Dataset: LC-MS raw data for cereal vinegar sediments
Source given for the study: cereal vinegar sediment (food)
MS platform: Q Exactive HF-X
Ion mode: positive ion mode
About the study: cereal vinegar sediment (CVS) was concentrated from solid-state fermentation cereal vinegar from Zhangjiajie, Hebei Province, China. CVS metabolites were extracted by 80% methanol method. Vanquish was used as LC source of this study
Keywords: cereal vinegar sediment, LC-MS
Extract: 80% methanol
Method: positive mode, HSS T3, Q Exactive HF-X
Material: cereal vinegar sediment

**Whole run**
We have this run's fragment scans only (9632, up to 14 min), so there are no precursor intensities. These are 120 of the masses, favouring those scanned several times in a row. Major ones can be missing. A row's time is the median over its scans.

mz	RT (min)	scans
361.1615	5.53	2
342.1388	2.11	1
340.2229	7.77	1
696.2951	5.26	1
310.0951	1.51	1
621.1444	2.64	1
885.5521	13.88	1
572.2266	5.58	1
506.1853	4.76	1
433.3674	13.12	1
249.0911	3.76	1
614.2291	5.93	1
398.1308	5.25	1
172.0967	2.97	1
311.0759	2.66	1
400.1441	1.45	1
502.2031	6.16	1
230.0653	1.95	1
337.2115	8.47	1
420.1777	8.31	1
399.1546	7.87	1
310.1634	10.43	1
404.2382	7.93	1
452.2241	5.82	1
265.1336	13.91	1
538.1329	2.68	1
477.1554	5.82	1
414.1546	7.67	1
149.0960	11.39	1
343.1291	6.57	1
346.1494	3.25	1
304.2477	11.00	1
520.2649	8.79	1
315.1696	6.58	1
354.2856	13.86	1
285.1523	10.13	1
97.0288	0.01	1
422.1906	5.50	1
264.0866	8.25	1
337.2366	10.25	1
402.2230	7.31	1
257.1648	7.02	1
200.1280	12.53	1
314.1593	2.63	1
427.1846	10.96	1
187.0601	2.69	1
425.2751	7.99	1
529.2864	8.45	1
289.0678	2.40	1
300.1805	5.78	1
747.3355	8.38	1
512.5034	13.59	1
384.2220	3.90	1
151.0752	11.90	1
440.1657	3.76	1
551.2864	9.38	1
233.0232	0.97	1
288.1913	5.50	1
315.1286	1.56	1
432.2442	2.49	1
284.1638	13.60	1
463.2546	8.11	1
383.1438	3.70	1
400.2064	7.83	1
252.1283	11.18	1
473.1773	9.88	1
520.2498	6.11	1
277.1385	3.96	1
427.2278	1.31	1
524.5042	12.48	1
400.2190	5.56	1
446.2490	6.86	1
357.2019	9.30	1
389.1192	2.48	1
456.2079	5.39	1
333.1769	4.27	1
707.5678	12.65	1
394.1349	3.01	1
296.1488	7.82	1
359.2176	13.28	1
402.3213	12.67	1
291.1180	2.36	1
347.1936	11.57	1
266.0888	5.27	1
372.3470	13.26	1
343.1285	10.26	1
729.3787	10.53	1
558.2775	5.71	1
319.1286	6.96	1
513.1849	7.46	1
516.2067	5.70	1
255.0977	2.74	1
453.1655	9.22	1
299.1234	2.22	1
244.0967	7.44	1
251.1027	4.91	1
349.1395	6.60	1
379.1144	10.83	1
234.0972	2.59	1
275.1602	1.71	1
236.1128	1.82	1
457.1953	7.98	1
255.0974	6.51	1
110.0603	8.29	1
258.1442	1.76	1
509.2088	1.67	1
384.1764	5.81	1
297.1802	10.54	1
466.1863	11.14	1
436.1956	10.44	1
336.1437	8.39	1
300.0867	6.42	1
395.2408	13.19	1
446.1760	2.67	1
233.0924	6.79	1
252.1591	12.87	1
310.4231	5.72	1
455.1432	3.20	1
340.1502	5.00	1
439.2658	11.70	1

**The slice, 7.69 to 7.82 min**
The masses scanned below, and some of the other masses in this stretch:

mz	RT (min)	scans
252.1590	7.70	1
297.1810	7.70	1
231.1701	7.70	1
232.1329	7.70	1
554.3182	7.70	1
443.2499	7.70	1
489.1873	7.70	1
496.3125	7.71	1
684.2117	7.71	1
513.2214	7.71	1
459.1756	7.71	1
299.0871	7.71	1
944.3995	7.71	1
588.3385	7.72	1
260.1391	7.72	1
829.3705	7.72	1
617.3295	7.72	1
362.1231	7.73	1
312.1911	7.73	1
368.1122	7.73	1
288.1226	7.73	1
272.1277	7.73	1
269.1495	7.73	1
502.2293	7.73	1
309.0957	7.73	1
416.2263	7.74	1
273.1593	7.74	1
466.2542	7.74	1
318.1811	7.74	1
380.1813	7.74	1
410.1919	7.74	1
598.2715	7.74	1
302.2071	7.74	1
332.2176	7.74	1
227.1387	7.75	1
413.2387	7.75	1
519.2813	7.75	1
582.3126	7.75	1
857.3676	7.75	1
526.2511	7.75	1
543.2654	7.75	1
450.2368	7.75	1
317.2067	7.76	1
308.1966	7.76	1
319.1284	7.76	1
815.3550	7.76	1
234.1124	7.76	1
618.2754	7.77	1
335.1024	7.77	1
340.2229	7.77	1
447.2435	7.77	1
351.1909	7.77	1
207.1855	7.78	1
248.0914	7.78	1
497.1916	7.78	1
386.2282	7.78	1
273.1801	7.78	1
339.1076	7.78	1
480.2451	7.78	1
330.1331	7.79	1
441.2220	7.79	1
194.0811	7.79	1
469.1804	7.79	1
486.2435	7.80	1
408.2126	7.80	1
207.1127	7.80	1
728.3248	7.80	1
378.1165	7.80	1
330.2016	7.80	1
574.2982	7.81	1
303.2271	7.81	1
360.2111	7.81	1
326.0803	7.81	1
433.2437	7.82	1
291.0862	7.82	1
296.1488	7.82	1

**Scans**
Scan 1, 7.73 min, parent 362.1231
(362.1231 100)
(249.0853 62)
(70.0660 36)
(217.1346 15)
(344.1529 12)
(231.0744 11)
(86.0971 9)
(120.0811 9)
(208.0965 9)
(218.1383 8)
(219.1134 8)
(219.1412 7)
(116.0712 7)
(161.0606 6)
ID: Best ion formula, uncertain: C18H20NO7+.
Fragment ions: m/z 70.0660 C4H8N+; m/z 86.0971 C5H12N+; m/z 116.0712 C5H10NO2+; m/z 120.0811 C8H10N+; m/z 161.0606 C10H9O2+; m/z 231.0744 C9H13NO6+•; m/z 362.1231 C18H20NO7+ precursor

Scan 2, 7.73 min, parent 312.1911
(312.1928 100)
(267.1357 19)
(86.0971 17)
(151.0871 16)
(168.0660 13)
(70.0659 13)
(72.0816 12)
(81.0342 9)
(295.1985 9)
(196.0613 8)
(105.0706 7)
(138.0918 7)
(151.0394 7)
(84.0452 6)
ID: Best ion formula, uncertain: C15H26N3O4+.
Fragment ions: m/z 70.0659 C4H8N+; m/z 72.0816 C4H10N+; m/z 81.0342 C5H5O+; m/z 84.0452 C4H6NO+; m/z 86.0971 C5H12N+; m/z 105.0706 C8H9+; m/z 138.0918 C8H12NO+; m/z 151.0394 C8H7O3+; m/z 151.0871 C8H11N2O+; m/z 168.0660 C8H10NO3+; m/z 196.0613 C9H10NO4+; m/z 267.1357 C13H19N2O4+ (C2H7N lost); m/z 312.1928 C15H26N3O4+ precursor

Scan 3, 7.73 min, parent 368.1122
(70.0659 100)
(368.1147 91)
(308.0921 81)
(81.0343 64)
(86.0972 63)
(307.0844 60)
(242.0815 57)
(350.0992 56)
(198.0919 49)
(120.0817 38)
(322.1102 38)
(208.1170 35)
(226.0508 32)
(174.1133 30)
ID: Ion C20H18NO6+, likely [M+H]+ of C20H17NO6; structure open.
Fragment ions: m/z 70.0659 C4H8N+; m/z 81.0343 C5H5O+; m/z 120.0817 C8H10N+; m/z 198.0919 C13H12NO+; m/z 226.0508 C13H8NO3+; m/z 242.0815 C14H12NO3+; m/z 307.0844 C18H13NO4+•; m/z 308.0921 C18H14NO4+ (C2H4O2 lost); m/z 368.1147 C20H18NO6+ precursor

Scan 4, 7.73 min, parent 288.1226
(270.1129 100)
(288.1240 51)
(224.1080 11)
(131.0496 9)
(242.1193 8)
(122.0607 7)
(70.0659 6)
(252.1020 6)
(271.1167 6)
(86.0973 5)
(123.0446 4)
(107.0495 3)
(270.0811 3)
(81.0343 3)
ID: Ion C16H18NO4+, likely [M+H]+ of C16H17NO4; structure open.
Fragment ions: m/z 70.0659 C4H8N+; m/z 86.0973 C5H12N+; m/z 122.0607 C7H8NO+; m/z 123.0446 C7H7O2+; m/z 131.0496 C9H7O+; m/z 224.1080 C15H14NO+ (CH2O2 + H2O lost); m/z 242.1193 C15H16NO2+ (CH2O2 lost); m/z 270.1129 C16H16NO3+ (H2O lost); m/z 288.1240 C16H18NO4+ precursor

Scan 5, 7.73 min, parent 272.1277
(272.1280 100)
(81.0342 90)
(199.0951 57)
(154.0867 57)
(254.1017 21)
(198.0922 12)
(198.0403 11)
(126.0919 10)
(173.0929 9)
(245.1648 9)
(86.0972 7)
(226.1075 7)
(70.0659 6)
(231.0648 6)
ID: Best ion formula, uncertain: C16H18NO3+. This ion alone may not settle the call.
Fragment ions: m/z 70.0659 C4H8N+; m/z 81.0342 C5H5O+; m/z 86.0972 C5H12N+; m/z 126.0919 C7H12NO+; m/z 154.0867 C8H12NO2+; m/z 198.0922 C13H12NO+ (C3H6O2 lost); m/z 272.1280 C16H18NO3+ precursor

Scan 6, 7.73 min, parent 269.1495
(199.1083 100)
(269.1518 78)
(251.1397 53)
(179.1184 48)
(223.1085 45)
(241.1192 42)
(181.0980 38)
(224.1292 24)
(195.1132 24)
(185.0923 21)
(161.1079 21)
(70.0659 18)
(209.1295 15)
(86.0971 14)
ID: Best ion formula, uncertain: C13H21N2O4+.
Fragment ions: m/z 70.0659 C4H8N+; m/z 86.0971 C5H12N+; m/z 161.1079 C10H13N2+; m/z 179.1184 C10H15N2O+ (C3H6O3 lost); m/z 181.0980 C9H13N2O2+ (C4H8O2 lost); m/z 185.0923 C8H13N2O3+ (C5H8O lost); m/z 195.1132 C10H15N2O2+ (C3H6O2 lost); m/z 199.1083 C9H15N2O3+ (C4H6O lost); m/z 209.1295 C11H17N2O2+ (C2H4O2 lost); m/z 223.1085 C11H15N2O3+ (C2H6O lost); m/z 224.1292 C12H18NO3+ (CH3NO lost); m/z 241.1192 C11H17N2O4+ (C2H4 lost); m/z 251.1397 C13H19N2O3+ (H2O lost); m/z 269.1518 C13H21N2O4+ precursor

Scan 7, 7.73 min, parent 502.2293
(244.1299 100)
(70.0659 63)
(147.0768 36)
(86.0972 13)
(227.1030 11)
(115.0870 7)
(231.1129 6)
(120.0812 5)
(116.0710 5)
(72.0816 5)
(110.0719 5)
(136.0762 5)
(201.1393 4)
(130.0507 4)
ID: [M+H]+ of C24H31N5O7; a weak lead is NC(=O)CCC(NC(=O)C1CCCN1C(=O)C(Cc1ccccc1)NC(=O)C1CCC(=O)N1)C(=O)O or something close to it. Class: Polypeptides.
Fragment ions: m/z 70.0659 C4H8N+; m/z 72.0816 C4H10N+; m/z 86.0972 C5H12N+; m/z 110.0719 C5H8N3+; m/z 115.0870 C5H11N2O+; m/z 116.0710 C5H10NO2+; m/z 120.0812 C8H10N+; m/z 136.0762 C8H10NO+; m/z 147.0768 C5H11N2O3+; m/z 227.1030 C10H15N2O4+; m/z 244.1299 C10H18N3O4+

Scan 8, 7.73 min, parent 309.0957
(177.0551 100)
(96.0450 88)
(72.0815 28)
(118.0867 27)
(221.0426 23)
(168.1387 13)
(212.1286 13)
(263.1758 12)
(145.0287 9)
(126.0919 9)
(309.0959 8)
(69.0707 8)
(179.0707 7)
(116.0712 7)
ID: Best ion formula, uncertain: C15H17O7+. A better scan would help confirm this.

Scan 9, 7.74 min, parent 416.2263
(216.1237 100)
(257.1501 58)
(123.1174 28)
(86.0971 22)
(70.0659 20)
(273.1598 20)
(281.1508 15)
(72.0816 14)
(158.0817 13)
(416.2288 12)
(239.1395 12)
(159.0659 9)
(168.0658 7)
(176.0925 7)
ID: By mass alone: 159.0659 C7H11O4+, 158.0817 C7H12NO3+, 123.1174 C9H15+, 86.0971 C5H12N+, 72.0816 C4H10N+, 70.0659 C4H8N+. Possible markers: 86.0971 (leucine or isoleucine immonium), 70.0659 (proline immonium).

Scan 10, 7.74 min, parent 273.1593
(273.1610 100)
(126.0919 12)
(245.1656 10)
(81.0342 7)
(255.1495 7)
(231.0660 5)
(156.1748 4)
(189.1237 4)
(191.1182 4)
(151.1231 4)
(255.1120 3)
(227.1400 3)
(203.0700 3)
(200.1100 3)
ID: The ion is C16H21N2O2+. This ion alone may not settle the call.
Fragment ions: m/z 81.0342 C5H5O+; m/z 126.0919 C7H12NO+; m/z 151.1231 C9H15N2+; m/z 191.1182 C11H15N2O+ (C5H6O lost); m/z 245.1656 C15H21N2O+ (CO lost); m/z 255.1495 C16H19N2O+ (H2O lost); m/z 273.1610 C16H21N2O2+ precursor

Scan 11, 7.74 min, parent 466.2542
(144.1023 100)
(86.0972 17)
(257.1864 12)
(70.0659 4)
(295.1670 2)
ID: Ion C23H36N3O7+, likely [M+H]+ of C23H35N3O7; structure open.
Fragment ions: m/z 86.0972 C5H12N+; m/z 144.1023 C7H14NO2+; m/z 257.1864 C13H25N2O3+

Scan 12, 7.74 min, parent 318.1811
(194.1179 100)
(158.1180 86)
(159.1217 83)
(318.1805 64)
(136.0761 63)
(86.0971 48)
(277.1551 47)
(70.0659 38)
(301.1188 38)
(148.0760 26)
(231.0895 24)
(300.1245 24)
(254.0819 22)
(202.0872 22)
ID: By mass alone: 158.1180 C8H16NO2+, 148.0760 C9H10NO+, 136.0761 C8H10NO+, 86.0971 C5H12N+, 70.0659 C4H8N+. Possible markers: 136.0761 (tyrosine immonium), 86.0971 (leucine or isoleucine immonium), 70.0659 (proline immonium).

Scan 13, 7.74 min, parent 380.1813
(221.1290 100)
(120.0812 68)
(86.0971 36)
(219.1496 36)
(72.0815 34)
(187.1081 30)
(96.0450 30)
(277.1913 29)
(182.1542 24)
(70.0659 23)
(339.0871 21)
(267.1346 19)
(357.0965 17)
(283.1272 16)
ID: Ion C18H26N3O6+, likely [M+H]+ of C18H25N3O6; structure open.
Fragment ions: m/z 70.0659 C4H8N+; m/z 72.0815 C4H10N+; m/z 86.0971 C5H12N+; m/z 96.0450 C5H6NO+; m/z 120.0812 C8H10N+; m/z 182.1542 C11H20NO+; m/z 187.1081 C8H15N2O3+; m/z 219.1496 C13H19N2O+; m/z 221.1290 C12H17N2O2+; m/z 267.1346 C13H19N2O4+

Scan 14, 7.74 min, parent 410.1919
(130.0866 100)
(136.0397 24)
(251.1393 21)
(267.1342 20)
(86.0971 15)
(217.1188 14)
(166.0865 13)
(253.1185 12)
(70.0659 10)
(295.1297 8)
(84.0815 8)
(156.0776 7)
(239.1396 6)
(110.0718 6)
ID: Ion C19H28N3O7+, likely [M+H]+ of C19H27N3O7; structure open.
Fragment ions: m/z 70.0659 C4H8N+; m/z 84.0815 C5H10N+; m/z 86.0971 C5H12N+; m/z 110.0718 C5H8N3+; m/z 130.0866 C6H12NO2+; m/z 136.0397 C7H6NO2+; m/z 156.0776 C6H10N3O2+; m/z 166.0865 C9H12NO2+; m/z 217.1188 C9H17N2O4+; m/z 239.1396 C12H19N2O3+; m/z 251.1393 C13H19N2O3+; m/z 253.1185 C12H17N2O4+; m/z 267.1342 C13H19N2O4+; m/z 295.1297 C14H19N2O5+

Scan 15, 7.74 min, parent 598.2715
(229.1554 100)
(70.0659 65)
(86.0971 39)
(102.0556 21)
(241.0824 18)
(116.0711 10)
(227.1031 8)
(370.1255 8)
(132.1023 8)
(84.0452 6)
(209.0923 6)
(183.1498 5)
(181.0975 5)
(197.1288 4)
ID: By mass alone: 132.1023 C6H14NO2+, 116.0711 C5H10NO2+, 102.0556 C4H8NO2+, 86.0971 C5H12N+, 84.0452 C4H6NO+, 70.0659 C4H8N+. Possible markers: 86.0971 (leucine or isoleucine immonium), 70.0659 (proline immonium).

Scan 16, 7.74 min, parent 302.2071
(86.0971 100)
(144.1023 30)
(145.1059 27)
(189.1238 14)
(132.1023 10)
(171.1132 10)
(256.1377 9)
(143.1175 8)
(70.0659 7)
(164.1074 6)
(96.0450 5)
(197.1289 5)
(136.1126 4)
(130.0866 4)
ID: Ion C14H28N3O4+, likely [M+H]+ of C14H27N3O4; structure open.
Fragment ions: m/z 70.0659 C4H8N+; m/z 86.0971 C5H12N+; m/z 96.0450 C5H6NO+; m/z 132.1023 C6H14NO2+; m/z 144.1023 C7H14NO2+; m/z 164.1074 C10H14NO+; m/z 171.1132 C8H15N2O2+; m/z 189.1238 C8H17N2O3+; m/z 197.1289 C10H17N2O2+
Candidates for C14H27N3O4 [M+H]+, with the chance of each: CC(C)CC(N)C(=O)NCC(=O)NC(CC(C)C)C(=O)O, p=0.13; Ile-Gly-Ile, CCC(C)C(N)C(=O)NCC(=O)NC(C(=O)O)C(C)CC, p=0.11; Ile-Gly-Leu, CCC(C)C(N)C(=O)NCC(=O)NC(CC(C)C)C(=O)O, p=0.07; Leu-Gly-Ile, CCC(C)C(NC(=O)CNC(=O)C(N)CC(C)C)C(=O)O, p=0.06; Gly-Ile-Leu, CCC(C)C(NC(=O)CN)C(=O)NC(CC(C)C)C(=O)O, p=0.05; not listed, p=0.58

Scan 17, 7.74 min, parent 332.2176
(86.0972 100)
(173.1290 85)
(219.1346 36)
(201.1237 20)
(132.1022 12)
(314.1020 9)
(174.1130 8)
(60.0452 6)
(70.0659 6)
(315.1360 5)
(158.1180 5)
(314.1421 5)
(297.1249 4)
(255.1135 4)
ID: Ion C15H30N3O5+, likely [M+H]+ of C15H29N3O5; structure open.
Fragment ions: m/z 60.0452 C2H6NO+; m/z 70.0659 C4H8N+; m/z 86.0972 C5H12N+; m/z 132.1022 C6H14NO2+; m/z 158.1180 C8H16NO2+; m/z 173.1290 C8H17N2O2+; m/z 174.1130 C8H16NO3+; m/z 201.1237 C9H17N2O3+; m/z 219.1346 C9H19N2O4+

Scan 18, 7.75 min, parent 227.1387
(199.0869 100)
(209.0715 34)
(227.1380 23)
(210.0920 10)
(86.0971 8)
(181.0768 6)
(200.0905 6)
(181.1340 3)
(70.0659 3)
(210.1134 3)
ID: Best ion formula, uncertain: C11H19N2O3+. The call may need more than this one scan.

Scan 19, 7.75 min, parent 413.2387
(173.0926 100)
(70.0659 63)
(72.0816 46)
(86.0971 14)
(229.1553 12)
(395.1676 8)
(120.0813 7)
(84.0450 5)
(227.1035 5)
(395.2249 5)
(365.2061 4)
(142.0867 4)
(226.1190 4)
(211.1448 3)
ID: Candidate ion formulas, none certain: C19H33N4O6+, score 0.76. Top candidate: [M+H]+ of C19H32N4O6. Under C19H33N4O6+: fragment formulas: 229.1553 C11H21N2O3+, 227.1035 C10H15N2O4+, 173.0926 C7H13N2O3+, 120.0813 C8H10N+, 86.0971 C5H12N+, 84.0450 C4H6NO+, 72.0816 C4H10N+, 70.0659 C4H8N+.

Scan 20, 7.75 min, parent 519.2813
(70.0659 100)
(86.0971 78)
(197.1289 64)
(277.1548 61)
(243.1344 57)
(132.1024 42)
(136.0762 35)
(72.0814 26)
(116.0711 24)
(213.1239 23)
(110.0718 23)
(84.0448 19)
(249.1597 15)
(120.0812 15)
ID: Ion C26H39N4O7+, likely [M+H]+ of C26H38N4O7; structure open.
Fragment ions: m/z 70.0659 C4H8N+; m/z 72.0814 C4H10N+; m/z 84.0448 C4H6NO+; m/z 86.0971 C5H12N+; m/z 110.0718 C5H8N3+; m/z 116.0711 C5H10NO2+; m/z 120.0812 C8H10N+; m/z 132.1024 C6H14NO2+; m/z 136.0762 C8H10NO+; m/z 197.1289 C10H17N2O2+; m/z 213.1239 C10H17N2O3+; m/z 243.1344 C11H19N2O4+

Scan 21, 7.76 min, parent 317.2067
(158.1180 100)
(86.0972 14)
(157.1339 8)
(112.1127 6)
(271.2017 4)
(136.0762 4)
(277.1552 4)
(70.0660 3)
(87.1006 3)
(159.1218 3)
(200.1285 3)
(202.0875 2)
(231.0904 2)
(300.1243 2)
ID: Ion C15H29N2O5+, likely [M+H]+ of C15H28N2O5; structure open. Class: Carboxylic acids and derivatives.
Fragment ions: m/z 86.0972 C5H12N+; m/z 112.1127 C7H14N+; m/z 157.1339 C8H17N2O+; m/z 158.1180 C8H16NO2+

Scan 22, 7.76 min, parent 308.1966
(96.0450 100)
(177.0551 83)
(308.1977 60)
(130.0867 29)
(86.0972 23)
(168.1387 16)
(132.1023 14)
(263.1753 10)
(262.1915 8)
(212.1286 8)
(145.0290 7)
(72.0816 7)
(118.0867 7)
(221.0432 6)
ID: Best ion formula, uncertain: C16H26N3O3+.
Fragment ions: m/z 72.0816 C4H10N+; m/z 86.0972 C5H12N+; m/z 96.0450 C5H6NO+; m/z 118.0867 C5H12NO2+; m/z 130.0867 C6H12NO2+; m/z 132.1023 C6H14NO2+; m/z 145.0290 C9H5O2+; m/z 168.1387 C10H18NO+; m/z 177.0551 C10H9O3+; m/z 212.1286 C11H18NO3+ (C5H8N2 lost); m/z 308.1977 C16H26N3O3+ precursor

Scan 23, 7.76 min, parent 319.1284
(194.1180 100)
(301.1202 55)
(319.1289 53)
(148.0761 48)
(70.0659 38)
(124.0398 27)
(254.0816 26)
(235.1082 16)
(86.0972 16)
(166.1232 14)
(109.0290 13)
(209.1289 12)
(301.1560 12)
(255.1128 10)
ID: Ion C16H19N2O5+, likely [M+H]+ of C16H18N2O5; structure open.
Fragment ions: m/z 70.0659 C4H8N+; m/z 86.0972 C5H12N+; m/z 109.0290 C6H5O2+; m/z 124.0398 C6H6NO2+; m/z 148.0761 C9H10NO+; m/z 166.1232 C10H16NO+; m/z 194.1180 C11H16NO2+; m/z 235.1082 C12H15N2O3+ (C4H4O2 lost); m/z 254.0816 C15H12NO3+; m/z 301.1202 C16H17N2O4+ (H2O lost); m/z 319.1289 C16H19N2O5+ precursor

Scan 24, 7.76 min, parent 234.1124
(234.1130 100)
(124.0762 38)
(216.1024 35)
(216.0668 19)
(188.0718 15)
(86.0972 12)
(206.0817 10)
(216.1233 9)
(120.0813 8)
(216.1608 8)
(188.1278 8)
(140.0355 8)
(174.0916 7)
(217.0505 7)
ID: The ion is C13H16NO3+.
Fragment ions: m/z 86.0972 C5H12N+; m/z 120.0813 C8H10N+; m/z 124.0762 C7H10NO+; m/z 140.0355 C6H6NO3+ (C7H10 lost); m/z 174.0916 C11H12NO+ (C2H4O2 lost); m/z 188.0718 C11H10NO2+ (C2H6O lost); m/z 206.0817 C11H12NO3+ (C2H4 lost); m/z 216.1024 C13H14NO2+ (H2O lost); m/z 234.1130 C13H16NO3+ precursor

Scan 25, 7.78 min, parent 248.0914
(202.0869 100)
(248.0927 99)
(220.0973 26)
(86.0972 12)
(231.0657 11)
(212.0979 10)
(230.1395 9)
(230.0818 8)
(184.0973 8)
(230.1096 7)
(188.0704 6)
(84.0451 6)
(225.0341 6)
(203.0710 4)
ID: The ion is C13H14NO4+.
Fragment ions: m/z 84.0451 C4H6NO+; m/z 202.0869 C12H12NO2+ (CH2O2 lost); m/z 203.0710 C12H11O3+ (CH3NO lost); m/z 220.0973 C12H14NO3+ (CO lost); m/z 230.0818 C13H12NO3+ (H2O lost); m/z 231.0657 C13H11O4+ (NH3 lost); m/z 248.0927 C13H14NO4+ precursor

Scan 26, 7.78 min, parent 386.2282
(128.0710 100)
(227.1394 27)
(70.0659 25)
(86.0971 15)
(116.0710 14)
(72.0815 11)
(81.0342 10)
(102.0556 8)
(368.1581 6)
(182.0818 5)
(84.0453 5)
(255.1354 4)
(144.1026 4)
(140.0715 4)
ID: The ion is C18H32N3O6+.
Fragment ions: m/z 70.0659 C4H8N+; m/z 72.0815 C4H10N+; m/z 81.0342 C5H5O+; m/z 84.0453 C4H6NO+; m/z 86.0971 C5H12N+; m/z 102.0556 C4H8NO2+; m/z 116.0710 C5H10NO2+; m/z 128.0710 C6H10NO2+; m/z 182.0818 C9H12NO3+; m/z 227.1394 C11H19N2O3+; m/z 255.1354 C12H19N2O4+

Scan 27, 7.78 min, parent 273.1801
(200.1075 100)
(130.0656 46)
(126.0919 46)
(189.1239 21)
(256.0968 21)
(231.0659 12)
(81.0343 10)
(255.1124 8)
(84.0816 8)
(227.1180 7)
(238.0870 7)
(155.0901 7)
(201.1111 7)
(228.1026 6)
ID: By mass alone: 126.0919 C7H12NO+, 84.0816 C5H10N+, 81.0343 C5H5O+. Candidate ion formulas, none certain: C13H25N2O4+, score 0.08.

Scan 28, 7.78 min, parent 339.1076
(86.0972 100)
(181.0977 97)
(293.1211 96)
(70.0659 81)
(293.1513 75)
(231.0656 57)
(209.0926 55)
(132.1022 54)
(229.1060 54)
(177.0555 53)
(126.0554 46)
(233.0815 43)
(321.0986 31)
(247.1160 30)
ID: Precursor loses H2O to 321.0986, C6H10O5 to 177.0555. By mass alone: 132.1022 C6H14NO2+, 126.0554 C6H8NO2+, 86.0972 C5H12N+, 70.0659 C4H8N+. Possible markers: 86.0972 (leucine or isoleucine immonium), 70.0659 (proline immonium).

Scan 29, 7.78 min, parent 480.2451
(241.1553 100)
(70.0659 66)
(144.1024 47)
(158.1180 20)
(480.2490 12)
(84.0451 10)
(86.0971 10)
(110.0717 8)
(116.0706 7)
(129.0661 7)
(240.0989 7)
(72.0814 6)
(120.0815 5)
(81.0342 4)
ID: By mass alone: 158.1180 C8H16NO2+, 144.1024 C7H14NO2+, 129.0661 C5H9N2O2+, 120.0815 C8H10N+, 116.0706 C5H10NO2+, 110.0717 C5H8N3+, 86.0971 C5H12N+, 84.0451 C4H6NO+, 72.0814 C4H10N+, 70.0659 C4H8N+. Possible markers: 70.0659 (proline immonium). Candidate ion formulas, none certain: C22H34N5O7+, score 0.16.

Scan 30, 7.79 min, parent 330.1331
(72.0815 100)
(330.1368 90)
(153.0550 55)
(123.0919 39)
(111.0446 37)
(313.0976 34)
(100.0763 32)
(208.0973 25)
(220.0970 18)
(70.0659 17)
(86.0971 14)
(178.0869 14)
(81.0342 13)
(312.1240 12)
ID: Best ion formula, uncertain: C18H20NO5+.
Fragment ions: m/z 70.0659 C4H8N+; m/z 72.0815 C4H10N+; m/z 81.0342 C5H5O+; m/z 86.0971 C5H12N+; m/z 100.0763 C5H10NO+; m/z 111.0446 C6H7O2+; m/z 153.0550 C8H9O3+; m/z 178.0869 C10H12NO2+; m/z 208.0973 C11H14NO3+; m/z 220.0970 C12H14NO3+; m/z 312.1240 C18H18NO4+ (H2O lost); m/z 330.1368 C18H20NO5+ precursor

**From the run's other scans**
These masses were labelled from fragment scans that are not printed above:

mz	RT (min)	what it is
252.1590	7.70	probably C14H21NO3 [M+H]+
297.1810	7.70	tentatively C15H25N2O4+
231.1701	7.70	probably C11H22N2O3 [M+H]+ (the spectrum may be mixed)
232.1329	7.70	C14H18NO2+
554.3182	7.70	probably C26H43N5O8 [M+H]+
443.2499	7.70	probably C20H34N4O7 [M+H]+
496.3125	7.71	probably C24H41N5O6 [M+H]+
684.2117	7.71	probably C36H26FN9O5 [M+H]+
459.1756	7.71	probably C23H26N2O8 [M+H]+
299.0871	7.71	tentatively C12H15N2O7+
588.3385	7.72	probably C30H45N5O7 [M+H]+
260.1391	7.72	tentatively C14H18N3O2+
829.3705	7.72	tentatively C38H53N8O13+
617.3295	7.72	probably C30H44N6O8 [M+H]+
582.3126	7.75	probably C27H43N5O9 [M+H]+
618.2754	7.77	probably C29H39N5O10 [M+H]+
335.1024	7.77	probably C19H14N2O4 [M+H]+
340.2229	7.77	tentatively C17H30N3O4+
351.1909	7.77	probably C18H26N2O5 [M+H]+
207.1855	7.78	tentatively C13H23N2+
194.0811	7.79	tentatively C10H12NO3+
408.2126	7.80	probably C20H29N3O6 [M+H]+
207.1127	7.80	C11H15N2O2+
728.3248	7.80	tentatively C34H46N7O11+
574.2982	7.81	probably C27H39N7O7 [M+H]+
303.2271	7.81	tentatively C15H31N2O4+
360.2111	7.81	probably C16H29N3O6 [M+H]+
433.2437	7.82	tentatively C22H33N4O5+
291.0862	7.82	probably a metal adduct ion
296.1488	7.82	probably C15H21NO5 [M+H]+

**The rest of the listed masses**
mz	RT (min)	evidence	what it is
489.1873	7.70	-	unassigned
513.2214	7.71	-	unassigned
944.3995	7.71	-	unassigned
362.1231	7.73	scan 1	tentatively C18H20NO7+
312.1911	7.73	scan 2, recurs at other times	tentatively C15H26N3O4+ (perhaps background, or a peak's tail)
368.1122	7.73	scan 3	probably C20H17NO6 [M+H]+
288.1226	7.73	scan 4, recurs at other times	probably C16H17NO4 [M+H]+ (perhaps background, or a peak's tail)
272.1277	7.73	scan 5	tentatively C16H18NO3+
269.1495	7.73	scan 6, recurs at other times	tentatively C13H21N2O4+ (perhaps background, or a peak's tail)
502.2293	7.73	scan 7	tentatively NC(=O)CCC(NC(=O)C1CCCN1C(=O)C(Cc1ccccc1)NC(=O)C1CCC(=O)N1)C(=O)O or an isomer, C24H31N5O7 [M+H]+
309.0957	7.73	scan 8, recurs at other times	tentatively C15H17O7+ (perhaps background, or a peak's tail)
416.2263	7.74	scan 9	unassigned
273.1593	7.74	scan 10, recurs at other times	probably C16H21N2O2+ (perhaps background, or a peak's tail)
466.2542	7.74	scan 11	probably C23H35N3O7 [M+H]+
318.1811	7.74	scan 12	unassigned
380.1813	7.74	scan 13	probably C18H25N3O6 [M+H]+
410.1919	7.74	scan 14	probably C19H27N3O7 [M+H]+
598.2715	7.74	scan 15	unassigned
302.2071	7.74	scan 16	probably C14H27N3O4 [M+H]+
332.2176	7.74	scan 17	probably C15H29N3O5 [M+H]+
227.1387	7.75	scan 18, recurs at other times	tentatively C11H19N2O3+ (perhaps background, or a peak's tail)
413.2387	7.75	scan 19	unassigned
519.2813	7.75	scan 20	probably C26H38N4O7 [M+H]+
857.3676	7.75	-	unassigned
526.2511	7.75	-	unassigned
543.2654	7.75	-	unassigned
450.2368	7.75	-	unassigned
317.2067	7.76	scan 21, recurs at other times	probably C15H28N2O5 [M+H]+ (perhaps background, or a peak's tail)
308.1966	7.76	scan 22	tentatively C16H26N3O3+
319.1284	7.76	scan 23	probably C16H18N2O5 [M+H]+
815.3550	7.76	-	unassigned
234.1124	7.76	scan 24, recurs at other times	C13H16NO3+ (perhaps background, or a peak's tail)
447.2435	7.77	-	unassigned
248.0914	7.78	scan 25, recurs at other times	C13H14NO4+ (perhaps background, or a peak's tail)
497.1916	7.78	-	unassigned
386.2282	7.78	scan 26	C18H32N3O6+
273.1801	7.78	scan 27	unassigned
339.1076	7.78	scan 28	unassigned
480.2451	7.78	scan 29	unassigned
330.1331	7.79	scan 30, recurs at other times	tentatively C18H20NO5+ (perhaps background, or a peak's tail)
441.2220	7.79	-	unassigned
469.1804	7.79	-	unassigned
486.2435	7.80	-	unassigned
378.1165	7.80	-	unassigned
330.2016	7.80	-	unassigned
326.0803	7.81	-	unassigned